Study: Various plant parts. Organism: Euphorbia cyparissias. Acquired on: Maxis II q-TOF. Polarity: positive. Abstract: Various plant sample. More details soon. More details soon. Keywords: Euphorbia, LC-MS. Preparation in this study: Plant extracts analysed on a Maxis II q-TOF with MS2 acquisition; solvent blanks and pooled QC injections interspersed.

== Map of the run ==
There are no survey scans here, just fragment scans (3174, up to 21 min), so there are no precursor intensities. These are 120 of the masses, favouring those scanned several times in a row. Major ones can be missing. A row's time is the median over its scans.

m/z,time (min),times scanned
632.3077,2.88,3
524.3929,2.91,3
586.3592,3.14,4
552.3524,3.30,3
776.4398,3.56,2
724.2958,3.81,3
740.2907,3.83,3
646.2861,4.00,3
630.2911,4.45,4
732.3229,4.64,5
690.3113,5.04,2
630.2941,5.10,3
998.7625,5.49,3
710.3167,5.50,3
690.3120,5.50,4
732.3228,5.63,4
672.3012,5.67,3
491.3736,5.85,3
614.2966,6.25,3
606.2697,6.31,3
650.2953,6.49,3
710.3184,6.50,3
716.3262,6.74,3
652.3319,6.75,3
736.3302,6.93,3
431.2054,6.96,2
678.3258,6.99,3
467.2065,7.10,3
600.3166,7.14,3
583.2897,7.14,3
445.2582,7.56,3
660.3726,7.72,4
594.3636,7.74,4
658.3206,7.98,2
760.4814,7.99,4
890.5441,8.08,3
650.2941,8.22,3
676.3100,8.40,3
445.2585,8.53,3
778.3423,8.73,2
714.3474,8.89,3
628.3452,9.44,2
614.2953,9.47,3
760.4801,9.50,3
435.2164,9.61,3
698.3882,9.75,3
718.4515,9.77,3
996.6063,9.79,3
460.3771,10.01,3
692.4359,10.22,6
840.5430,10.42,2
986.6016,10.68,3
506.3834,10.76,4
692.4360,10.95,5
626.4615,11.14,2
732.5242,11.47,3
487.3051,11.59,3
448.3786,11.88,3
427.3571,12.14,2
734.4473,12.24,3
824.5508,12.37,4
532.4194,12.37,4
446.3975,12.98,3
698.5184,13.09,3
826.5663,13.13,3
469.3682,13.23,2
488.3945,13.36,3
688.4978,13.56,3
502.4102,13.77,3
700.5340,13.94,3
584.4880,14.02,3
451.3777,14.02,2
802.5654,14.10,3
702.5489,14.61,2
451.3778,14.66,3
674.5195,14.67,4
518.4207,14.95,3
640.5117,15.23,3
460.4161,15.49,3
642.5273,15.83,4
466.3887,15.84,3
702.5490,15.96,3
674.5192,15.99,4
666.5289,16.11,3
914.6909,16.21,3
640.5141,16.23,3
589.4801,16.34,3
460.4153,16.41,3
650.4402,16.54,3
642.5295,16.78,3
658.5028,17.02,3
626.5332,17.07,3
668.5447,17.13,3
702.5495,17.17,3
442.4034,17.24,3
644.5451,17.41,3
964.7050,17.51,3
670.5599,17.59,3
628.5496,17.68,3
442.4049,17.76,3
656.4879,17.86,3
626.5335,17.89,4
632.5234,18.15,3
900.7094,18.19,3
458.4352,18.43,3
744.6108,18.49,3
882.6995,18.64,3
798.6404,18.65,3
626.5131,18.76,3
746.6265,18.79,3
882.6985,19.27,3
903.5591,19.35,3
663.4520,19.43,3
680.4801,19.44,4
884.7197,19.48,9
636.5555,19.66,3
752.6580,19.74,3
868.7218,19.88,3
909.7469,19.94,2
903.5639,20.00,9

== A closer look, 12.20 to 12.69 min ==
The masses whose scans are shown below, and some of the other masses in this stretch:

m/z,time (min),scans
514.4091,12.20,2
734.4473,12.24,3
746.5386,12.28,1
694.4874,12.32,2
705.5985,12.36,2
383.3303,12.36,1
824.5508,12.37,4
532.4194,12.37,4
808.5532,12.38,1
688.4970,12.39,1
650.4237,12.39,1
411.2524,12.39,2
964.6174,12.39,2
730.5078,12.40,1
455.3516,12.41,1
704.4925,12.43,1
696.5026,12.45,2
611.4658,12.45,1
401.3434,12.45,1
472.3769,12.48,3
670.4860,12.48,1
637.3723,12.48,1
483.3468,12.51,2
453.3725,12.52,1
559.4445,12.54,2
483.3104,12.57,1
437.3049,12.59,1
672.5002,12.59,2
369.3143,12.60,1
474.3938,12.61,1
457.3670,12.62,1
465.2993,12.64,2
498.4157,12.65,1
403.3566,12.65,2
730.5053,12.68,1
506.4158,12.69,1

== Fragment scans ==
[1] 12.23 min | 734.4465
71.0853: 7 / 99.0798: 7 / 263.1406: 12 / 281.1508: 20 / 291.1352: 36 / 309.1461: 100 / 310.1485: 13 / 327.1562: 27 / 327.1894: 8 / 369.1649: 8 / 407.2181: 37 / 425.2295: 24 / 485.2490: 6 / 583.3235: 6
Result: Ion formula probably C40H64NO11+. Confidence 0.59.
Peaks:
- 71.0853 C5H11+
- 99.0798 C6H11O+
- 263.1406 C19H19O+
- 281.1508 C19H21O2+
- 291.1352 C20H19O2+
- 309.1461 C20H21O3+
- 327.1562 C20H23O4+
- 425.2295 C26H33O5+
- 485.2490 C28H37O7+

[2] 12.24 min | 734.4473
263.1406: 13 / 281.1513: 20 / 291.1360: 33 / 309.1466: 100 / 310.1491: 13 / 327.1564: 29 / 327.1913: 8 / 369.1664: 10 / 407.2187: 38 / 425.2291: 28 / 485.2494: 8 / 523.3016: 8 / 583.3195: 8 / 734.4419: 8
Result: Ion formula probably C40H64NO11+. Confidence 0.59.
Peaks:
- 263.1406 C19H19O+
- 281.1513 C19H21O2+
- 291.1360 C20H19O2+
- 309.1466 C20H21O3+
- 327.1564 C20H23O4+
- 327.1913 C21H27O3+
- 425.2291 C26H33O5+
- 485.2494 C28H37O7+
- 734.4419 precursor

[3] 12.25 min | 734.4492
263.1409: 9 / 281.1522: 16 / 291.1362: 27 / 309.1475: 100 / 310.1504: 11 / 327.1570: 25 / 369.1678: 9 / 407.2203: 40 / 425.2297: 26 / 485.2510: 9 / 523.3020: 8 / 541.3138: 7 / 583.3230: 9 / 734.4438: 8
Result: Ion formula probably C40H64NO11+. Confidence 0.59.
Peaks:
- 263.1409 C19H19O+
- 281.1522 C19H21O2+
- 291.1362 C20H19O2+
- 309.1475 C20H21O3+
- 327.1570 C20H23O4+
- 369.1678 C22H25O5+
- 425.2297 C26H33O5+
- 485.2510 C28H37O7+
- 541.3138 C32H45O7+
- 734.4438 precursor

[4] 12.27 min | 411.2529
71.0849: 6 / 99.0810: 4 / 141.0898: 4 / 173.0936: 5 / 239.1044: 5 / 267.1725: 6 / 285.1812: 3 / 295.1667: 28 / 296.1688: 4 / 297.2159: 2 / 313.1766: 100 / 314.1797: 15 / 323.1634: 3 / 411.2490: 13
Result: Ion formula probably C26H35O4+. May be an in-source fragment. Confidence 0.68.
Peaks:
- 71.0849 C5H11+
- 239.1044 C16H15O2+
- 267.1725 C19H23O+
- 295.1667 C20H23O2+
- 313.1766 C20H25O3+ (loss of C6H10O)
- 411.2490 precursor

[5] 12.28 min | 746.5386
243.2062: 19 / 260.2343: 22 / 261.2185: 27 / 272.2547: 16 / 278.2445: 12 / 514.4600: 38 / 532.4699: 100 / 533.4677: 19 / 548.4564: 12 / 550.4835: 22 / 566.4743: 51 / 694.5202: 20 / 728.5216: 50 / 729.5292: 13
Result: C40H76NO11+; most likely C40H75NO11 as [M+H]+. No structure assigned. Confidence 0.85.
Peaks:
- 261.2185 C18H29O+
- 272.2547 C16H34NO2+
- 278.2445 C18H32NO+
- 532.4699 C34H62NO3+
- 533.4677 C38H61O+
- 550.4835 C34H64NO4+
- 566.4743 C34H64NO5+
- 728.5216 C40H74NO10+ (loss of H2O)

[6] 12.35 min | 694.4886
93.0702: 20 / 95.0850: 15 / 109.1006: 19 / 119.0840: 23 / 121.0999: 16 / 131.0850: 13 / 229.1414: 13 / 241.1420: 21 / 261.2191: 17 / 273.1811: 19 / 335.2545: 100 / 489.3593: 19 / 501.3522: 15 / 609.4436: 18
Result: Fragments with one fitting formula: 93.0702 C7H9+. Tentative formulas, best first: C39H68NO9+, score 0.21. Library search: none.

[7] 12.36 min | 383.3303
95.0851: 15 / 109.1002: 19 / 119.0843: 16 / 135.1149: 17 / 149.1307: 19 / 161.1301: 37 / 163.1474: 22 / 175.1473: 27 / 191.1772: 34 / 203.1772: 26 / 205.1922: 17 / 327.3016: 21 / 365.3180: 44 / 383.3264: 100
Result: Ion formula C27H43O+; adduct and structure open. Confidence 0.99.
Peaks:
- 95.0851 C7H11+
- 109.1002 C8H13+
- 119.0843 C9H11+
- 135.1149 C10H15+
- 149.1307 C11H17+
- 163.1474 C12H19+
- 175.1473 C13H19+
- 191.1772 C14H23+
- 203.1772 C15H23+
- 205.1922 C15H25+
- 327.3016 C24H39+ (loss of C3H4O)
- 365.3180 C27H41+ (loss of H2O)
- 383.3264 precursor

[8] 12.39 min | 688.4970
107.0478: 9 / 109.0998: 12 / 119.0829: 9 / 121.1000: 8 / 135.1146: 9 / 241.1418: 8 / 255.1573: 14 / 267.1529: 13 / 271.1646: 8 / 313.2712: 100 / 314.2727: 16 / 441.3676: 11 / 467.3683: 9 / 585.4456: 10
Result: Ion formula probably C37H70NO10+. This ion alone may not settle the call. Confidence 0.52.
Peaks:
- 107.0478 C7H7O+
- 109.0998 C8H13+
- 241.1418 C13H21O4+
- 255.1573 C14H23O4+
- 313.2712 C19H37O3+
- 467.3683 C28H51O5+

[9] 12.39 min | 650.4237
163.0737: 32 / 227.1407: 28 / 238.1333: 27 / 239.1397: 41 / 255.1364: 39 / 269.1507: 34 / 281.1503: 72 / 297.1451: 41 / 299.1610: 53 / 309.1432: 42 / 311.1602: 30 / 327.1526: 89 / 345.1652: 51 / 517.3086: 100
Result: Formula: undetermined. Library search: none.

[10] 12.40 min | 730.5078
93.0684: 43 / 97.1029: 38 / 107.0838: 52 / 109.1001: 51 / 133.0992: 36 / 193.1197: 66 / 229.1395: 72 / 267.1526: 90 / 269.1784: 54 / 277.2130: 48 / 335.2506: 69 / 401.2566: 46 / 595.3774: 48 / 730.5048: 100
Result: Ion formula C39H72NO11+; adduct and structure open. Confidence 0.97.
Peaks:
- 93.0684 C7H9+
- 107.0838 C8H11+
- 109.1001 C8H13+
- 193.1197 C12H17O2+
- 277.2130 C18H29O2+
- 730.5048 precursor

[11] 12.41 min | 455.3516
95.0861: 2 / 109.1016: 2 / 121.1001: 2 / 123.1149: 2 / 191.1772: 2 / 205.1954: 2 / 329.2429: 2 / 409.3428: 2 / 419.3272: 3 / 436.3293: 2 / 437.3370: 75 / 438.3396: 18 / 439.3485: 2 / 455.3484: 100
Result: C30H47O3+; most likely C30H46O3 as [M+H]+. No structure assigned. Confidence 0.79.
Peaks:
- 419.3272 C30H43O+ (loss of 2 H2O)
- 437.3370 C30H45O2+ (loss of H2O)
- 455.3484 precursor

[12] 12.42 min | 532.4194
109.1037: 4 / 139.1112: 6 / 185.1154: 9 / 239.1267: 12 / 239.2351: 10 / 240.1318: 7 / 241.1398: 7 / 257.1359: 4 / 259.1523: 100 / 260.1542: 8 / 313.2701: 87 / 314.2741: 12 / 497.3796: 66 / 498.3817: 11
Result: Neutral losses: H2O + NH3 to 497.3796. Formula: undetermined. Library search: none.

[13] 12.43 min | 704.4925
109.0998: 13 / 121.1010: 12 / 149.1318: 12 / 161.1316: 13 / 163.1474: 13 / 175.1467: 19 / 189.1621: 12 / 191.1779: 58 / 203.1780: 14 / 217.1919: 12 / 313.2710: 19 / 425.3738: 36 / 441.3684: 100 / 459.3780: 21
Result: C37H70NO11+; most likely C37H66O11 as [M+NH4]+. No structure assigned. Confidence 0.85.
Peaks:
- 109.0998 C8H13+
- 149.1318 C11H17+
- 161.1316 C12H17+
- 163.1474 C12H19+
- 175.1467 C13H19+
- 189.1621 C14H21+
- 191.1779 C14H23+
- 203.1780 C15H23+
- 313.2710 C19H37O3+

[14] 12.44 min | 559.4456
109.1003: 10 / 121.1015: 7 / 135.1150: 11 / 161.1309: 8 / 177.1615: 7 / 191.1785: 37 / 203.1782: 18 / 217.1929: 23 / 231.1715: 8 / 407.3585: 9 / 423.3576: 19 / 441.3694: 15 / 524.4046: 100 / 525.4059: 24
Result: C34H59N2O4+; most likely C34H55NO4 as [M+NH4]+. No structure assigned. Confidence 0.82.
Peaks:
- 109.1003 C8H13+
- 135.1150 C10H15+
- 161.1309 C12H17+
- 191.1785 C14H23+
- 203.1782 C15H23+
- 407.3585 C25H47N2O2+
- 524.4046 C34H54NO3+ (loss of H2O + NH3)

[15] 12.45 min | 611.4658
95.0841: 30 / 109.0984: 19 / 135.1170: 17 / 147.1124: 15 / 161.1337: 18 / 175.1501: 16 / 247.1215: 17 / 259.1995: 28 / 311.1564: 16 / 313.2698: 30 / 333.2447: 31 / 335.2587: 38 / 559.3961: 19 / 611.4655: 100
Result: Ion formula probably C39H63O5+.
Peaks:
- 95.0841 C7H11+
- 135.1170 C10H15+
- 161.1337 C12H17+
- 313.2698 C19H37O3+
- 333.2447 C21H33O3+
- 335.2587 C21H35O3+
- 611.4655 precursor

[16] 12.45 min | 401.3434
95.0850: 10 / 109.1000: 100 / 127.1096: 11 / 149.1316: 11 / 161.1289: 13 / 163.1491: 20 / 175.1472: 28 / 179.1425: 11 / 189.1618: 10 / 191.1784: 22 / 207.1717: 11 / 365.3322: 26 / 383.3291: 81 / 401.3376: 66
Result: Ion formula C27H45O2+; adduct and structure open. Confidence 0.95.
Structure candidates for C27H44O2 [M+H]+, most likely first:
- CC(C)C(=O)CCC(C)C1CCC2C1CCC1C2CC=C2CC(C)(O)CCC21C (6%)
- CC12CCC(=O)C1C1CCC3C4(C)CCC(O)C(C)(C)C4CCC3(C)C1(C)CC2 (4%)
- CC1(C)C(O)CCC2(C)C1CCC1(C)C2CCC2C1(C)CCC1(C)CCC3OC321 (3%)
- none of these (87%)
Peaks:
- 95.0850 C7H11+
- 109.1000 C8H13+
- 149.1316 C11H17+
- 163.1491 C12H19+
- 175.1472 C13H19+
- 179.1425 C12H19O+
- 189.1618 C14H21+
- 191.1784 C14H23+
- 207.1717 C14H23O+
- 383.3291 C27H43O+ (loss of H2O)
- 401.3376 precursor

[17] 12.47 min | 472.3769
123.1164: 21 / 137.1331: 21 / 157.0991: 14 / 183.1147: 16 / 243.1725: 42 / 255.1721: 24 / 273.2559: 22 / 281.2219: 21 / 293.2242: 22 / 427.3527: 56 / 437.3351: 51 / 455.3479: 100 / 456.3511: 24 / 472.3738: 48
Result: C30H50NO3+; most likely C30H46O3 as [M+NH4]+. No structure assigned. A better scan would help confirm this. Confidence 0.91.
Peaks:
- 123.1164 C9H15+
- 137.1331 C10H17+
- 157.0991 C12H13+
- 183.1147 C14H15+
- 243.1725 C17H23O+
- 255.1721 C18H23O+
- 273.2559 C20H33+
- 427.3527 C29H47O2+ (loss of CH3NO)
- 455.3479 C30H47O3+ (loss of NH3)
- 472.3738 precursor

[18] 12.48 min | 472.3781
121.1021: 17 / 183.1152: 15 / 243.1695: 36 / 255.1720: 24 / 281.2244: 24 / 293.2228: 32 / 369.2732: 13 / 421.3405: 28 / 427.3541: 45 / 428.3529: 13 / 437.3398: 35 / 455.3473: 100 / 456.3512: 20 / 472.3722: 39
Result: Ion formula probably C30H50NO3+. Confidence 0.78.
Peaks:
- 183.1152 C14H15+
- 255.1720 C18H23O+
- 281.2244 C21H29+
- 427.3541 C29H47O2+ (loss of CH3NO)
- 428.3529 C28H46NO2+ (loss of C2H4O)
- 437.3398 C30H45O2+ (loss of H2O + NH3)
- 455.3473 C30H47O3+ (loss of NH3)
- 472.3722 precursor

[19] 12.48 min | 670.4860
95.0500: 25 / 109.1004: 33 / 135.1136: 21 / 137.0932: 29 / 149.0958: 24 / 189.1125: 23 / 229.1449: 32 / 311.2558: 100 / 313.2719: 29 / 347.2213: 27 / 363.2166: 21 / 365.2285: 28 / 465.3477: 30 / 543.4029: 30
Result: Ion formula probably C37H68NO9+. A better scan would help confirm this. Confidence 0.76.
Peaks:
- 95.0500 C6H7O+
- 109.1004 C8H13+
- 149.0958 C10H13O+
- 189.1125 C9H17O4+
- 229.1449 C12H21O4+
- 311.2558 C19H35O3+
- 313.2719 C19H37O3+
- 347.2213 C21H31O4+
- 363.2166 C21H31O5+
- 543.4029 C34H55O5+

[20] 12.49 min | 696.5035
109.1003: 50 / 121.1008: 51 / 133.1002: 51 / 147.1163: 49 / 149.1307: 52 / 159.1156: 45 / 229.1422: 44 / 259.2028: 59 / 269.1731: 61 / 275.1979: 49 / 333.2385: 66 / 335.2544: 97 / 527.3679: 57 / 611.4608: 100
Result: Tentative formulas, best first: C39H70NO9+, score 0.40. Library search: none.

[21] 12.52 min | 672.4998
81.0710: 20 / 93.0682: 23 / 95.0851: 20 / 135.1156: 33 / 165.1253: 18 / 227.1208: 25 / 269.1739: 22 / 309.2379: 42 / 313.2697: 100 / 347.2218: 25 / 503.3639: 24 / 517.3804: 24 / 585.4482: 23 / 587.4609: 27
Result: Fragments with one fitting formula: 81.0710 C6H9+. Formula: undetermined. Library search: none.

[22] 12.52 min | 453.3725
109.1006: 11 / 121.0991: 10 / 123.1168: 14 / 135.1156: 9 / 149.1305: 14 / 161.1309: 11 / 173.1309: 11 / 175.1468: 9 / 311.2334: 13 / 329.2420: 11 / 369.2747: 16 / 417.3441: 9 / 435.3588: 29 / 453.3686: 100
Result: Ion formula probably C31H49O2+. A better scan would help confirm this. Confidence 0.76.
Peaks:
- 109.1006 C8H13+
- 123.1168 C9H15+
- 135.1156 C10H15+
- 149.1305 C11H17+
- 161.1309 C12H17+
- 173.1309 C13H17+
- 175.1468 C13H19+
- 311.2334 C22H31O+
- 369.2747 C25H37O2+ (loss of C6H12)
- 435.3588 C31H47O+ (loss of H2O)
- 453.3686 precursor

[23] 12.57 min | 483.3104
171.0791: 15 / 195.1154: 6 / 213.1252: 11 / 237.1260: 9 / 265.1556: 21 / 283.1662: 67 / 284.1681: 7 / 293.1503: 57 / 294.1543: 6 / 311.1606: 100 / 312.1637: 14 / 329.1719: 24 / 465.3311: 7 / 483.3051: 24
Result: Ion formula probably C30H43O5+. Confidence 0.87. Likely class: Prenol lipids.
Peaks:
- 171.0791 C12H11O+
- 195.1154 C15H15+
- 213.1252 C15H17O+
- 237.1260 C17H17O+
- 265.1556 C19H21O+
- 283.1662 C19H23O2+
- 293.1503 C20H21O2+
- 311.1606 C20H23O3+
- 329.1719 C20H25O4+
- 483.3051 precursor

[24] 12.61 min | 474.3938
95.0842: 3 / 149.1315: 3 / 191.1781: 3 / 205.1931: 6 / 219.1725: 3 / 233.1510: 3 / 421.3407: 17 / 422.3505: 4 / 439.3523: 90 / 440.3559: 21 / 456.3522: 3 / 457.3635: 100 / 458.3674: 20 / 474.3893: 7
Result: Ion formula C30H52NO3+; adduct and structure open. Confidence 1.00.
Peaks:
- 205.1931 C15H25+
- 421.3407 C30H45O+ (loss of 2 H2O + NH3)
- 439.3523 C30H47O2+ (loss of H2O + NH3)
- 457.3635 C30H49O3+ (loss of NH3)
- 474.3893 precursor

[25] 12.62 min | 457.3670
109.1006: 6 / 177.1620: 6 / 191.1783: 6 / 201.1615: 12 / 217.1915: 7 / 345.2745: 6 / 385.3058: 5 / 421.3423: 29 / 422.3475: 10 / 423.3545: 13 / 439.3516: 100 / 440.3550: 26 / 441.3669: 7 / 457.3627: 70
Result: C30H49O3+; most likely C30H48O3 as [M+H]+. No structure assigned. Confidence 0.90.
Structure candidates for C30H48O3 [M+H]+, most likely first:
- Bryonolic acid, CC1(C(=O)O)CCC2(C)CCC3(C)C4=C(CCC3(C)C2C1)C1(C)CCC(O)C(C)(C)C1CC4 (22%)
- Beta-Peltoboykinolic Acid, CC1(C)CCC2(C)CCC3(C(=O)O)C(=CCC4C5(C)CCC(O)C(C)(C)C5CCC43C)C2C1 (11%)
- Polpunonic acid, CC1C(=O)CCC2C1(C)CCC1C2(C)CCC2(C)C3CC(C)(C(=O)O)CCC3(C)CCC12C (7%)
- Katonic acid, CC1(C(=O)O)CCC2(C)CCC3(C)C(=CCC4C5(C)CCC(O)C(C)(C)C5CCC43C)C2C1 (5%)
- none of these (55%)
Peaks:
- 109.1006 C8H13+
- 177.1620 C13H21+
- 191.1783 C14H23+
- 201.1615 C15H21+
- 345.2745 C23H37O2+
- 385.3058 C26H41O2+ (loss of C4H8O)
- 421.3423 C30H45O+ (loss of 2 H2O)
- 439.3516 C30H47O2+ (loss of H2O)
- 457.3627 precursor

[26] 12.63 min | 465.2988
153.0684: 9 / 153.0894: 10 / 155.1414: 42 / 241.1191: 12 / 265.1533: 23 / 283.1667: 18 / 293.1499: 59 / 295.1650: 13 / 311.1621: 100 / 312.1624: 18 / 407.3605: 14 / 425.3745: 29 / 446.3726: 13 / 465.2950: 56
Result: Ion formula probably C30H41O4+. This ion alone may not settle the call. Confidence 0.81.
Peaks:
- 153.0684 C12H9+
- 153.0894 C9H13O2+
- 155.1414 C10H19O+
- 241.1191 C16H17O2+
- 283.1667 C19H23O2+
- 293.1499 C20H21O2+
- 311.1621 C20H23O3+
- 465.2950 precursor

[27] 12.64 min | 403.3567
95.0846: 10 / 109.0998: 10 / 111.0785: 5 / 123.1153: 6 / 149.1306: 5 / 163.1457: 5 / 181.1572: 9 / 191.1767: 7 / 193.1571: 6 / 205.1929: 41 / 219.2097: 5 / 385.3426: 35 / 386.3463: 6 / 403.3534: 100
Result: C27H47O2+; most likely C27H46O2 as [M+H]+. No structure assigned. Confidence 0.87.
Peaks:
- 95.0846 C7H11+
- 109.0998 C8H13+
- 111.0785 C7H11O+
- 123.1153 C9H15+
- 149.1306 C11H17+
- 181.1572 C12H21O+
- 193.1571 C13H21O+
- 205.1929 C15H25+
- 219.2097 C16H27+
- 385.3426 C27H45O+ (loss of H2O)
- 403.3534 precursor

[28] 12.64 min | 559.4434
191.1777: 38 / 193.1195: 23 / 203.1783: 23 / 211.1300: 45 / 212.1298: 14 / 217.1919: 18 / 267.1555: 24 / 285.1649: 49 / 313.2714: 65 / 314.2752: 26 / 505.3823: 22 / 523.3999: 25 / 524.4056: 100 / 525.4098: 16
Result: C34H59N2O4+; most likely C34H55NO4 as [M+NH4]+. No structure assigned. A better scan would help confirm this. Confidence 0.71.
Peaks:
- 191.1777 C14H23+
- 193.1195 C7H17N2O4+
- 203.1783 C15H23+
- 211.1300 C12H19O3+
- 217.1919 C11H25N2O2+
- 267.1555 C15H23O4+
- 285.1649 C22H21+
- 313.2714 C19H37O3+
- 524.4056 C34H54NO3+ (loss of H2O + NH3)

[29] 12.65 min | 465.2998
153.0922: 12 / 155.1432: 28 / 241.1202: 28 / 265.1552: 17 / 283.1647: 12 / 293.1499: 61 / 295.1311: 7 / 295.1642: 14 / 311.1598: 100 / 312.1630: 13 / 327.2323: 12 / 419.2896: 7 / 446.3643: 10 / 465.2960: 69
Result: Formula: undetermined. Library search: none.

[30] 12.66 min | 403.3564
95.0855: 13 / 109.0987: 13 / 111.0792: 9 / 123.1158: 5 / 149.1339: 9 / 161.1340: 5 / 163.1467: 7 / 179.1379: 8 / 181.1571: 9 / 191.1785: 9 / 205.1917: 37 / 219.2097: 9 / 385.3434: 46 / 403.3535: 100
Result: C27H47O2+; most likely C27H46O2 as [M+H]+. No structure assigned. Confidence 0.85.
Peaks:
- 95.0855 C7H11+
- 111.0792 C7H11O+
- 123.1158 C9H15+
- 149.1339 C11H17+
- 161.1340 C12H17+
- 163.1467 C12H19+
- 181.1571 C12H21O+
- 191.1785 C14H23+
- 219.2097 C16H27+
- 385.3434 C27H45O+ (loss of H2O)
- 403.3535 precursor

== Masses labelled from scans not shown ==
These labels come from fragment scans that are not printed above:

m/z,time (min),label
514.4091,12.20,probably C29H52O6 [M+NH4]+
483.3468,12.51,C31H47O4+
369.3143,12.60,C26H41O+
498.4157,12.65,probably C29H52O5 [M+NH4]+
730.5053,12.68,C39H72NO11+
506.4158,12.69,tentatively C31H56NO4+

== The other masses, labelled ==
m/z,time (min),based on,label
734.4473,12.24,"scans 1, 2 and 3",tentatively C40H64NO11+
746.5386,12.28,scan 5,probably C40H75NO11 [M+H]+
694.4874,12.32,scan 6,unlabelled
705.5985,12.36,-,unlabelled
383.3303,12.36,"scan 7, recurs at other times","C27H43O+ (perhaps background, or a peak's tail)"
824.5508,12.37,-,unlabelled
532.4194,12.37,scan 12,unlabelled
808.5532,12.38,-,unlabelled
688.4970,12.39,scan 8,tentatively C37H70NO10+
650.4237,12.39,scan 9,unlabelled
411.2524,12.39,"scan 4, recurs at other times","tentatively C26H35O4+ (perhaps background, or a peak's tail)"
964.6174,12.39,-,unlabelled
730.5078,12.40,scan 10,C39H72NO11+
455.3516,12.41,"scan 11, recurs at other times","probably C30H46O3 [M+H]+ (perhaps background, or a peak's tail)"
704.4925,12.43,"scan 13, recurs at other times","probably C37H66O11 [M+NH4]+ (perhaps background, or a peak's tail)"
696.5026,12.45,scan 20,unlabelled
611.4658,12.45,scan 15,tentatively C39H63O5+
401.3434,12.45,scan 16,C27H45O2+
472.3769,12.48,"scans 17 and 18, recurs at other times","probably C30H46O3 [M+NH4]+ (perhaps background, or a peak's tail)"
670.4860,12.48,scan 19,tentatively C37H68NO9+
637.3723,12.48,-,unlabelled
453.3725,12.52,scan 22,tentatively C31H49O2+
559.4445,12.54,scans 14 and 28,probably C34H55NO4 [M+NH4]+
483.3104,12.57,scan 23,tentatively C30H43O5+
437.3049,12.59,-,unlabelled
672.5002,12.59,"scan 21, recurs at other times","unlabelled (perhaps background, or a peak's tail)"
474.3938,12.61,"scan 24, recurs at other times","C30H52NO3+ (perhaps background, or a peak's tail)"
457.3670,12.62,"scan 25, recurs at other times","probably C30H48O3 [M+H]+ (perhaps background, or a peak's tail)"
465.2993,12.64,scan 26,tentatively C30H41O4+
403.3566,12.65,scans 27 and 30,probably C27H46O2 [M+H]+